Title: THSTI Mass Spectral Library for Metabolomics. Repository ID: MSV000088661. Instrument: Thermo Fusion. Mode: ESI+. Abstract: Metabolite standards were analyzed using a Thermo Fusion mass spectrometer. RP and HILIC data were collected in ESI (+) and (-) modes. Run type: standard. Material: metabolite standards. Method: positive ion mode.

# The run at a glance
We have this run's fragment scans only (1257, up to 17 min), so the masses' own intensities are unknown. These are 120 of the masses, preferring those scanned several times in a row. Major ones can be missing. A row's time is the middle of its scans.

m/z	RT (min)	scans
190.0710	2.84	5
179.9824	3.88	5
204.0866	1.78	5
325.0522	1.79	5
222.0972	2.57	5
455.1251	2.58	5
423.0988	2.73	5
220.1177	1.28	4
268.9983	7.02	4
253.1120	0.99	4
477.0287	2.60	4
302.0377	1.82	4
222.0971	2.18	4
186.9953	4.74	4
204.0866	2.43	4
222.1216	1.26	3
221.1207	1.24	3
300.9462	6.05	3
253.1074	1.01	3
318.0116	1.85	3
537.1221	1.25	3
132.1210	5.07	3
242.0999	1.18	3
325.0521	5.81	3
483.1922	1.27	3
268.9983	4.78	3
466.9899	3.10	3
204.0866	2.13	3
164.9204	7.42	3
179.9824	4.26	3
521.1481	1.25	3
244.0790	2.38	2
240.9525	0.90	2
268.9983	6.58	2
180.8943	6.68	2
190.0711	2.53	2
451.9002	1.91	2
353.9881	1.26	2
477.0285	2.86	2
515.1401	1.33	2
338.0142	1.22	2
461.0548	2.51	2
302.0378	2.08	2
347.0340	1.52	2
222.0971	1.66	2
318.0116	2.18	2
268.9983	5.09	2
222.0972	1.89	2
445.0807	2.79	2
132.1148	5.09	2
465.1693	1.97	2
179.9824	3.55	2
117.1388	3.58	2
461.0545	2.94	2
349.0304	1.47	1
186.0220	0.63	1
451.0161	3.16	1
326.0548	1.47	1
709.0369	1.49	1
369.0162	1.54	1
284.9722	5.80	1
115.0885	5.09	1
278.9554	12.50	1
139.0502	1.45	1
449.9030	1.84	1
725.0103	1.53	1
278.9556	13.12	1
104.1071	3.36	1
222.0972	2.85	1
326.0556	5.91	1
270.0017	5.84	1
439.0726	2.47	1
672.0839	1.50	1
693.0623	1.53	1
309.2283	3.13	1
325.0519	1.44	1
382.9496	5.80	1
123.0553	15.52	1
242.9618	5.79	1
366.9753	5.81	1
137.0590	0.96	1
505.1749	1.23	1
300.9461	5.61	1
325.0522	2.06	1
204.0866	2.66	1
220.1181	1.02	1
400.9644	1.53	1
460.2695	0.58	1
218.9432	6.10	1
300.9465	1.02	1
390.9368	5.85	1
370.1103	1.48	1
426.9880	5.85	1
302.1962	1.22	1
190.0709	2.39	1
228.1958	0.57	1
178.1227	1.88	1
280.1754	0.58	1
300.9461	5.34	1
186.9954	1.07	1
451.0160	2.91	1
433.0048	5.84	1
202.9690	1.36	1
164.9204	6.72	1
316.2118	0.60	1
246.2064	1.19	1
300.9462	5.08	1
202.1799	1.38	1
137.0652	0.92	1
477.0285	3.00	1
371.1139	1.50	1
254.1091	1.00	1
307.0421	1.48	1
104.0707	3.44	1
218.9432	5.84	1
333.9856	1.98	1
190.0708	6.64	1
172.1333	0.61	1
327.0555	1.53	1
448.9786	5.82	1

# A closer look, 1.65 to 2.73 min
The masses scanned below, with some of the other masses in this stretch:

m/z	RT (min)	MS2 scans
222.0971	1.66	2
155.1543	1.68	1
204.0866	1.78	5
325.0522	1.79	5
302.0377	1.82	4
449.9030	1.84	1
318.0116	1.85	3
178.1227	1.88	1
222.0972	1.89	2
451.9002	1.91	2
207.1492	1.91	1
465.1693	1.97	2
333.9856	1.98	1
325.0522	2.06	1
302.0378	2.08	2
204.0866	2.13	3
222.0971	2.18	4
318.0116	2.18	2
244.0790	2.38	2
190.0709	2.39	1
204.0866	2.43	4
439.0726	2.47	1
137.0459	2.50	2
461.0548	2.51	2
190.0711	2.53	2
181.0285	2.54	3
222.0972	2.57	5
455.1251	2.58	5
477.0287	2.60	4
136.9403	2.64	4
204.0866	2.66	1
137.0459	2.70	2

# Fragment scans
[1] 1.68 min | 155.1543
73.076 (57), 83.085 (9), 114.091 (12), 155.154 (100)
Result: Ion formula C9H19N2+; adduct and structure open. Class: Organonitrogen compounds.
Ranked candidates for C9H18N2 [M+H]+: N'-cyclohexyl-N,N-dimethylmethanimidamide, CN(C)C=NC1CCCCC1 (14%); N'-cyclohexylpropanimidamide, CCC(N)=NC1CCCCC1 (11%); N-cyclohexyl-N-methylethanimidamide, CC(=N)N(C)C1CCCCC1 (3%); something else (72%)
Peak assignments: 155.154 C9H19N2+ precursor; 83.085 C6H11+ (loss of C3H8N2); 73.076 C3H9N2+ (loss of C6H10)

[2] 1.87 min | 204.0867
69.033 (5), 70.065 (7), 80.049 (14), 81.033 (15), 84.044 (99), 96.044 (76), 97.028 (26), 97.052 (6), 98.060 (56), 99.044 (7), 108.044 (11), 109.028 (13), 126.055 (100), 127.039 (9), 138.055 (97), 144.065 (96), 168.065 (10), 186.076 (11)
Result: Likely N-acetylglucosamine, CC(=O)NC1C(O)OC(CO)C(O)C1O or a close isomer (C8H15NO6, [M+H-H2O]+). Class: Organooxygen compounds.
Ranked candidates for C8H15NO6 [M+H-H2O]+: N-acetylglucosamine, CC(=O)NC1C(O)OC(CO)C(O)C1O (44%); N-Acetyl-D-Mannosamine, CC(=O)NC(C=O)C(O)C(O)C(O)CO (5%); something else (51%)
Peak assignments: 186.076 C8H12NO4+ (loss of H2O); 168.065 C8H10NO3+ (loss of 2 H2O); 144.065 C6H10NO3+ (loss of C2H4O2); 138.055 C7H8NO2+; 127.039 C6H7O3+ (loss of C2H7NO2); 126.055 C6H8NO2+ (loss of C2H6O3); 109.028 C6H5O2+; 108.044 C6H6NO+; 99.044 C5H7O2+ (loss of C3H7NO3); 98.060 C5H8NO+ (loss of C3H6O4); 97.028 C5H5O2+ (loss of C3H9NO3); 96.044 C5H6NO+ (loss of C3H8O4); 84.044 C4H6NO+ (loss of C4H8O4); 81.033 C5H5O+ (loss of C3H9NO4); 80.049 C5H6N+ (loss of C3H8O5); 70.065 C4H8N+ (loss of C4H6O5); 69.033 C4H5O+ (loss of C4H9NO4)

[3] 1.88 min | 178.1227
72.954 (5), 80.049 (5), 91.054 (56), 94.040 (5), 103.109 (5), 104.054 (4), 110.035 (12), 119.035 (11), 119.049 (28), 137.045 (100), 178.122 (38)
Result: Ion formula probably C11H16NO+. Some main peaks are unassigned, so the spectrum may be mixed.

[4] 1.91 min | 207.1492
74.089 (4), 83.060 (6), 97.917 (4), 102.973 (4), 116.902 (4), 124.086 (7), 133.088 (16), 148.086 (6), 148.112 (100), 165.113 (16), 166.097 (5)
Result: Likely formula C12H18N2O ([M+H]+, ion C12H19N2O+).
Peak assignments: 148.112 C10H14N+ (loss of C2H5NO); 83.060 C4H7N2+ (loss of C8H12O)

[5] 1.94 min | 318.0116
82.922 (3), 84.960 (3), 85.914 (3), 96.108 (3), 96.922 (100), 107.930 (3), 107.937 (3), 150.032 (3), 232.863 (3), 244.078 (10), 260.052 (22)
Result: Reads as inorganic or metal-containing ion.

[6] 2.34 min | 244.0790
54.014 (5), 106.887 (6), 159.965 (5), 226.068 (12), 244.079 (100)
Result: Ion formula C8H15NNaO6+; adduct and structure open. This ion alone may not settle the call.

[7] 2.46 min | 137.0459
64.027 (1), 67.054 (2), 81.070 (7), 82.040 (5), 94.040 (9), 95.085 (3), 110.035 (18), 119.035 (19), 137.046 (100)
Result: [M+H]+ of C5H4N4O; best candidate, uncertain: Hypoxanthine, Oc1ncnc2nc[nH]c12. Class: Imidazopyrimidines.
Ranked candidates for C5H4N4O [M+H]+: Hypoxanthine, Oc1ncnc2nc[nH]c12 (68%); Allopurinol, Oc1ncnc2n[nH]cc12 (7%); something else (25%)
Peak assignments: 137.046 C5H5N4O+ precursor; 119.035 C5H3N4+ (loss of H2O); 110.035 C4H4N3O+ (loss of HCN); 94.040 C4H4N3+ (loss of HNCO); 82.040 C3H4N3+ (loss of C2HNO)

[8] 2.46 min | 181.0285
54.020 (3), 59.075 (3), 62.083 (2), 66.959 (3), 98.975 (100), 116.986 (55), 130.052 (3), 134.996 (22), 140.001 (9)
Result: Reads as inorganic or metal-containing ion.

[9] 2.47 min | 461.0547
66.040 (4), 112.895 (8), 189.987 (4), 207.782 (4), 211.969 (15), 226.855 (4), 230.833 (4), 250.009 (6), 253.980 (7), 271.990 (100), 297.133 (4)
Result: Ranked ion formulas (unconfirmed): C16H23ClKN2O7S+, score 0.13. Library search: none.

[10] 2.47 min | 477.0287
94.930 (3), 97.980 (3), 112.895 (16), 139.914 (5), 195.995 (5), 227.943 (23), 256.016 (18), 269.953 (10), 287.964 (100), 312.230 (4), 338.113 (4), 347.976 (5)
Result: Reads as inorganic or metal-containing ion.

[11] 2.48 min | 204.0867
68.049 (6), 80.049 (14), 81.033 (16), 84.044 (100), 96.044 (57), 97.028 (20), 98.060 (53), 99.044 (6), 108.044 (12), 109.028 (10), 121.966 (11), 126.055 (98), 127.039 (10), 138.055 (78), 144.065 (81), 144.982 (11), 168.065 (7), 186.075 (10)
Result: Likely N-acetylglucosamine, CC(=O)NC1C(O)OC(CO)C(O)C1O or a close isomer (C8H15NO6, [M+H-H2O]+). Class: Organooxygen compounds.
Ranked candidates for C8H15NO6 [M+H-H2O]+: N-acetylglucosamine, CC(=O)NC1C(O)OC(CO)C(O)C1O (44%); N-Acetyl-D-Mannosamine, CC(=O)NC(C=O)C(O)C(O)C(O)CO (5%); something else (51%)
Peak assignments: 186.075 C8H12NO4+ (loss of H2O); 168.065 C8H10NO3+ (loss of 2 H2O); 144.065 C6H10NO3+ (loss of C2H4O2); 138.055 C7H8NO2+; 127.039 C6H7O3+ (loss of C2H7NO2); 126.055 C6H8NO2+ (loss of C2H6O3); 109.028 C6H5O2+; 108.044 C6H6NO+; 99.044 C5H7O2+ (loss of C3H7NO3); 98.060 C5H8NO+ (loss of C3H6O4); 97.028 C5H5O2+ (loss of C3H9NO3); 96.044 C5H6NO+ (loss of C3H8O4); 84.044 C4H6NO+ (loss of C4H8O4); 81.033 C5H5O+ (loss of C3H9NO4); 80.049 C5H6N+ (loss of C3H8O5); 68.049 C4H6N+ (loss of C4H8O5)

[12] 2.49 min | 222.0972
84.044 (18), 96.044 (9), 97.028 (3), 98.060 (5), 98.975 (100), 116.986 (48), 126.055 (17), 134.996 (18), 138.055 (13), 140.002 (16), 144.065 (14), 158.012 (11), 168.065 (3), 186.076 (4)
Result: Ion formula C8H16NO6+; adduct and structure open. Some main peaks are unassigned, so the spectrum may be mixed.

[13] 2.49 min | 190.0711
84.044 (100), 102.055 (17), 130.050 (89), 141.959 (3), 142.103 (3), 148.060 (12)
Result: [M+H]+ of C7H11NO5, probably N-acetyl-dl-glutamic acid, CC(=O)NC(CCC(=O)O)C(=O)O. Class: Carboxylic acids and derivatives.
Ranked candidates for C7H11NO5 [M+H]+: N-acetyl-dl-glutamic acid, CC(=O)NC(CCC(=O)O)C(=O)O (76%); something else (24%)
Peak assignments: 148.060 C5H10NO4+ (loss of C2H2O); 130.050 C5H8NO3+ from *CC(NC(C)=O)C(=O)O; 102.055 C4H8NO2+ (loss of C3H4O3); 84.044 C4H6NO+ (loss of C3H6O4)

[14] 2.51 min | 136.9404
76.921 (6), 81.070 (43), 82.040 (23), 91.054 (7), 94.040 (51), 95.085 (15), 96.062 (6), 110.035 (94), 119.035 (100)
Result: No formula scored well. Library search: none.

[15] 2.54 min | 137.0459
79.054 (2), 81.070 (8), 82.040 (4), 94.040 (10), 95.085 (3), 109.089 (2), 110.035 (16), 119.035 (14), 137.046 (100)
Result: [M+H]+ of C5H4N4O; best candidate, uncertain: Hypoxanthine, Oc1ncnc2nc[nH]c12. Class: Imidazopyrimidines.
Ranked candidates for C5H4N4O [M+H]+: Hypoxanthine, Oc1ncnc2nc[nH]c12 (68%); Allopurinol, Oc1ncnc2n[nH]cc12 (7%); something else (25%)
Peak assignments: 137.046 C5H5N4O+ precursor; 119.035 C5H3N4+ (loss of H2O); 110.035 C4H4N3O+ (loss of HCN); 94.040 C4H4N3+ (loss of HNCO); 82.040 C3H4N3+ (loss of C2HNO)

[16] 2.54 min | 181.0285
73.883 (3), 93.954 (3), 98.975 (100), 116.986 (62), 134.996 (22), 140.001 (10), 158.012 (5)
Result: Reads as calcium adduct ion (CaC6H9N2O2+).

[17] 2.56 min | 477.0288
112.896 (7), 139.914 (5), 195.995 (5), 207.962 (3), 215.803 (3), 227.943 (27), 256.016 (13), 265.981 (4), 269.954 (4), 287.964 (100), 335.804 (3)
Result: Reads as inorganic or metal-containing ion.

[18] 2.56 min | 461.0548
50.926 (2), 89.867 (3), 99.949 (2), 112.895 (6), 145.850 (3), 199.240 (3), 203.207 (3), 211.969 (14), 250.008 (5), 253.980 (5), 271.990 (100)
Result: Ranked ion formulas (unconfirmed): C16H23ClKN2O7S+, score 0.13. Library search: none.

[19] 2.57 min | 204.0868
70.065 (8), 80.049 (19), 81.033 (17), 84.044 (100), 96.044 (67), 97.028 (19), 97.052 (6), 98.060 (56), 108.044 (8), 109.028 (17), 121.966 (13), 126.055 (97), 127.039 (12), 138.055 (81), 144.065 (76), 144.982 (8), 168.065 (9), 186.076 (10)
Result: Likely N-acetylglucosamine, CC(=O)NC1C(O)OC(CO)C(O)C1O or a close isomer (C8H15NO6, [M+H-H2O]+). Class: Organooxygen compounds.
Ranked candidates for C8H15NO6 [M+H-H2O]+: N-acetylglucosamine, CC(=O)NC1C(O)OC(CO)C(O)C1O (45%); N-Acetyl-D-Mannosamine, CC(=O)NC(C=O)C(O)C(O)C(O)CO (5%); something else (50%)
Peak assignments: 186.076 C8H12NO4+ (loss of H2O); 168.065 C8H10NO3+ (loss of 2 H2O); 144.065 C6H10NO3+ (loss of C2H4O2); 138.055 C7H8NO2+; 127.039 C6H7O3+ (loss of C2H7NO2); 126.055 C6H8NO2+ (loss of C2H6O3); 109.028 C6H5O2+; 108.044 C6H6NO+; 98.060 C5H8NO+ (loss of C3H6O4); 97.028 C5H5O2+ (loss of C3H9NO3); 96.044 C5H6NO+ (loss of C3H8O4); 84.044 C4H6NO+ (loss of C4H8O4); 81.033 C5H5O+ (loss of C3H9NO4); 80.049 C5H6N+ (loss of C3H8O5); 70.065 C4H8N+ (loss of C4H6O5)

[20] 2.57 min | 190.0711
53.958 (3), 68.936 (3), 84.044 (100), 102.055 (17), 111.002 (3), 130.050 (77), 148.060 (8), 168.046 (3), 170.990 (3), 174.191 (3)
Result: [M+H]+ of C7H11NO5, probably N-acetyl-dl-glutamic acid, CC(=O)NC(CCC(=O)O)C(=O)O. Class: Carboxylic acids and derivatives.
Ranked candidates for C7H11NO5 [M+H]+: N-acetyl-dl-glutamic acid, CC(=O)NC(CCC(=O)O)C(=O)O (75%); something else (25%)
Peak assignments: 148.060 C5H10NO4+ (loss of C2H2O); 130.050 C5H8NO3+ from *CC(NC(C)=O)C(=O)O; 102.055 C4H8NO2+ (loss of C3H4O3); 84.044 C4H6NO+ (loss of C3H6O4)

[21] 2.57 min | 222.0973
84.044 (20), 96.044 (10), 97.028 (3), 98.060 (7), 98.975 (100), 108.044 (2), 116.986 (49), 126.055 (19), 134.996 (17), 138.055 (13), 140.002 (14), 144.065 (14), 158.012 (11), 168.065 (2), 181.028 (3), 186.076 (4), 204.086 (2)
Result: Ion formula C8H16NO6+; adduct and structure open. Some main peaks are unassigned, so the spectrum may be mixed.

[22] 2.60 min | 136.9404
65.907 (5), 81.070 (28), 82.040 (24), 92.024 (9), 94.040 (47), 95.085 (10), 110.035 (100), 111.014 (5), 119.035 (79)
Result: No formula scored well. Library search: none.

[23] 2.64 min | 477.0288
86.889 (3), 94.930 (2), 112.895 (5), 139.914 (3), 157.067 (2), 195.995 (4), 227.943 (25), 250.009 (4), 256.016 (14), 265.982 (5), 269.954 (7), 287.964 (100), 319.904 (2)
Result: Reads as inorganic or metal-containing ion.

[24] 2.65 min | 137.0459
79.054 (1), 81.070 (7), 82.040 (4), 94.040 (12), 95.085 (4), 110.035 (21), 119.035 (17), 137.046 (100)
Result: [M+H]+ of C5H4N4O; best candidate, uncertain: Hypoxanthine, Oc1ncnc2nc[nH]c12. Class: Imidazopyrimidines.
Ranked candidates for C5H4N4O [M+H]+: Hypoxanthine, Oc1ncnc2nc[nH]c12 (68%); Allopurinol, Oc1ncnc2n[nH]cc12 (7%); something else (25%)
Peak assignments: 137.046 C5H5N4O+ precursor; 119.035 C5H3N4+ (loss of H2O); 110.035 C4H4N3O+ (loss of HCN); 94.040 C4H4N3+ (loss of HNCO); 82.040 C3H4N3+ (loss of C2HNO)

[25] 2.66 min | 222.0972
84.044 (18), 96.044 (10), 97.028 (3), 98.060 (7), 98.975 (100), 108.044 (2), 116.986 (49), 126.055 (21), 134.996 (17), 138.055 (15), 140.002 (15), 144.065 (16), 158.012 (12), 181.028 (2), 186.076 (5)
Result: Ion formula C8H16NO6+; adduct and structure open. Some main peaks are unassigned, so the spectrum may be mixed.

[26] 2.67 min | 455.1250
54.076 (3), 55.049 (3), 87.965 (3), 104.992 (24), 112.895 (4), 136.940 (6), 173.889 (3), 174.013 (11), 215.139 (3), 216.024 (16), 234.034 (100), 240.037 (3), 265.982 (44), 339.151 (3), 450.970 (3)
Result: Ranked ion formulas (unconfirmed): C21H24N2NaO6S+, score 0.10. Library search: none.

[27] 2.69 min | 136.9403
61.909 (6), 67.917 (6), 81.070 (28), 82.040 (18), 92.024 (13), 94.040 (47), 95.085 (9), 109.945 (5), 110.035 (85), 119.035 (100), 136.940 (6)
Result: No formula scored well. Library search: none.

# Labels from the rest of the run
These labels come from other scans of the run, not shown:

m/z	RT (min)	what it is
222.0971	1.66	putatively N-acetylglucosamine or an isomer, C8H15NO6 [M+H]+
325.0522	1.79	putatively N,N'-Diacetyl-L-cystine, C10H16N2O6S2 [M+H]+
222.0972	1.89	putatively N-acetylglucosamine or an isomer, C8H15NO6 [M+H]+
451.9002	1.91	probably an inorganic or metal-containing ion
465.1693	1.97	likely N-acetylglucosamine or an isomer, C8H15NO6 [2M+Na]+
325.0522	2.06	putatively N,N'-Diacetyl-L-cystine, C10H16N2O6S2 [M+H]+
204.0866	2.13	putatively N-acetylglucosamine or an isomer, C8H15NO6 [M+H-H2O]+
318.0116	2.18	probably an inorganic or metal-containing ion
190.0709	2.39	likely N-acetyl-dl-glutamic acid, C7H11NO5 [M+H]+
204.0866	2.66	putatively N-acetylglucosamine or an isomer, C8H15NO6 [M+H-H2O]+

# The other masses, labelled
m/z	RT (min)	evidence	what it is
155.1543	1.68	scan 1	C9H19N2+
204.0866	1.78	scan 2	likely N-acetylglucosamine or an isomer, C8H15NO6 [M+H-H2O]+
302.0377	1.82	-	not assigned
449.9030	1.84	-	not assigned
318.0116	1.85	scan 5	probably an inorganic or metal-containing ion
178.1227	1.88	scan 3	tentatively C11H16NO+ (the spectrum may be mixed)
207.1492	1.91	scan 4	probably C12H18N2O [M+H]+
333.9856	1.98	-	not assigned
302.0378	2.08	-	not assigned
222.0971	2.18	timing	probably [M+H]+ of the molecule that gives 204.0866 (putatively N-acetylglucosamine or an isomer)
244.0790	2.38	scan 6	probably C8H15NNaO6+
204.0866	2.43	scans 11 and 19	likely N-acetylglucosamine or an isomer, C8H15NO6 [M+H-H2O]+
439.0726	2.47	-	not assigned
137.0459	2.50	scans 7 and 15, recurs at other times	tentatively Hypoxanthine, C5H4N4O [M+H]+ (perhaps background, or a peak's tail)
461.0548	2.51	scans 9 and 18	not assigned
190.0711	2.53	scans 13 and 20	likely N-acetyl-dl-glutamic acid, C7H11NO5 [M+H]+
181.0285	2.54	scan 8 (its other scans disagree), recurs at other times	probably an inorganic or metal-containing ion (perhaps background, or a peak's tail)
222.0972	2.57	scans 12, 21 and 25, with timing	probably [M+H]+ of the molecule that gives 204.0866 (putatively N-acetylglucosamine or an isomer)
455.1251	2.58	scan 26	not assigned
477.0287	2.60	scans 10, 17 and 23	probably an inorganic or metal-containing ion
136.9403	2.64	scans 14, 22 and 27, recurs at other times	not assigned (perhaps background, or a peak's tail)
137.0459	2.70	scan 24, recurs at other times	tentatively Hypoxanthine, C5H4N4O [M+H]+ (perhaps background, or a peak's tail)

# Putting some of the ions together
- At 2.13 min, 2 masses probably come from one molecule, putatively N-acetylglucosamine or an isomer (C8H15NO6): 204.0866 [M+H-H2O]+ and 222.0971 [M+H]+.
- At 2.66 min, 2 masses probably come from one molecule, putatively N-acetylglucosamine or an isomer (C8H15NO6): 204.0866 [M+H-H2O]+ and 222.0972 [M+H]+.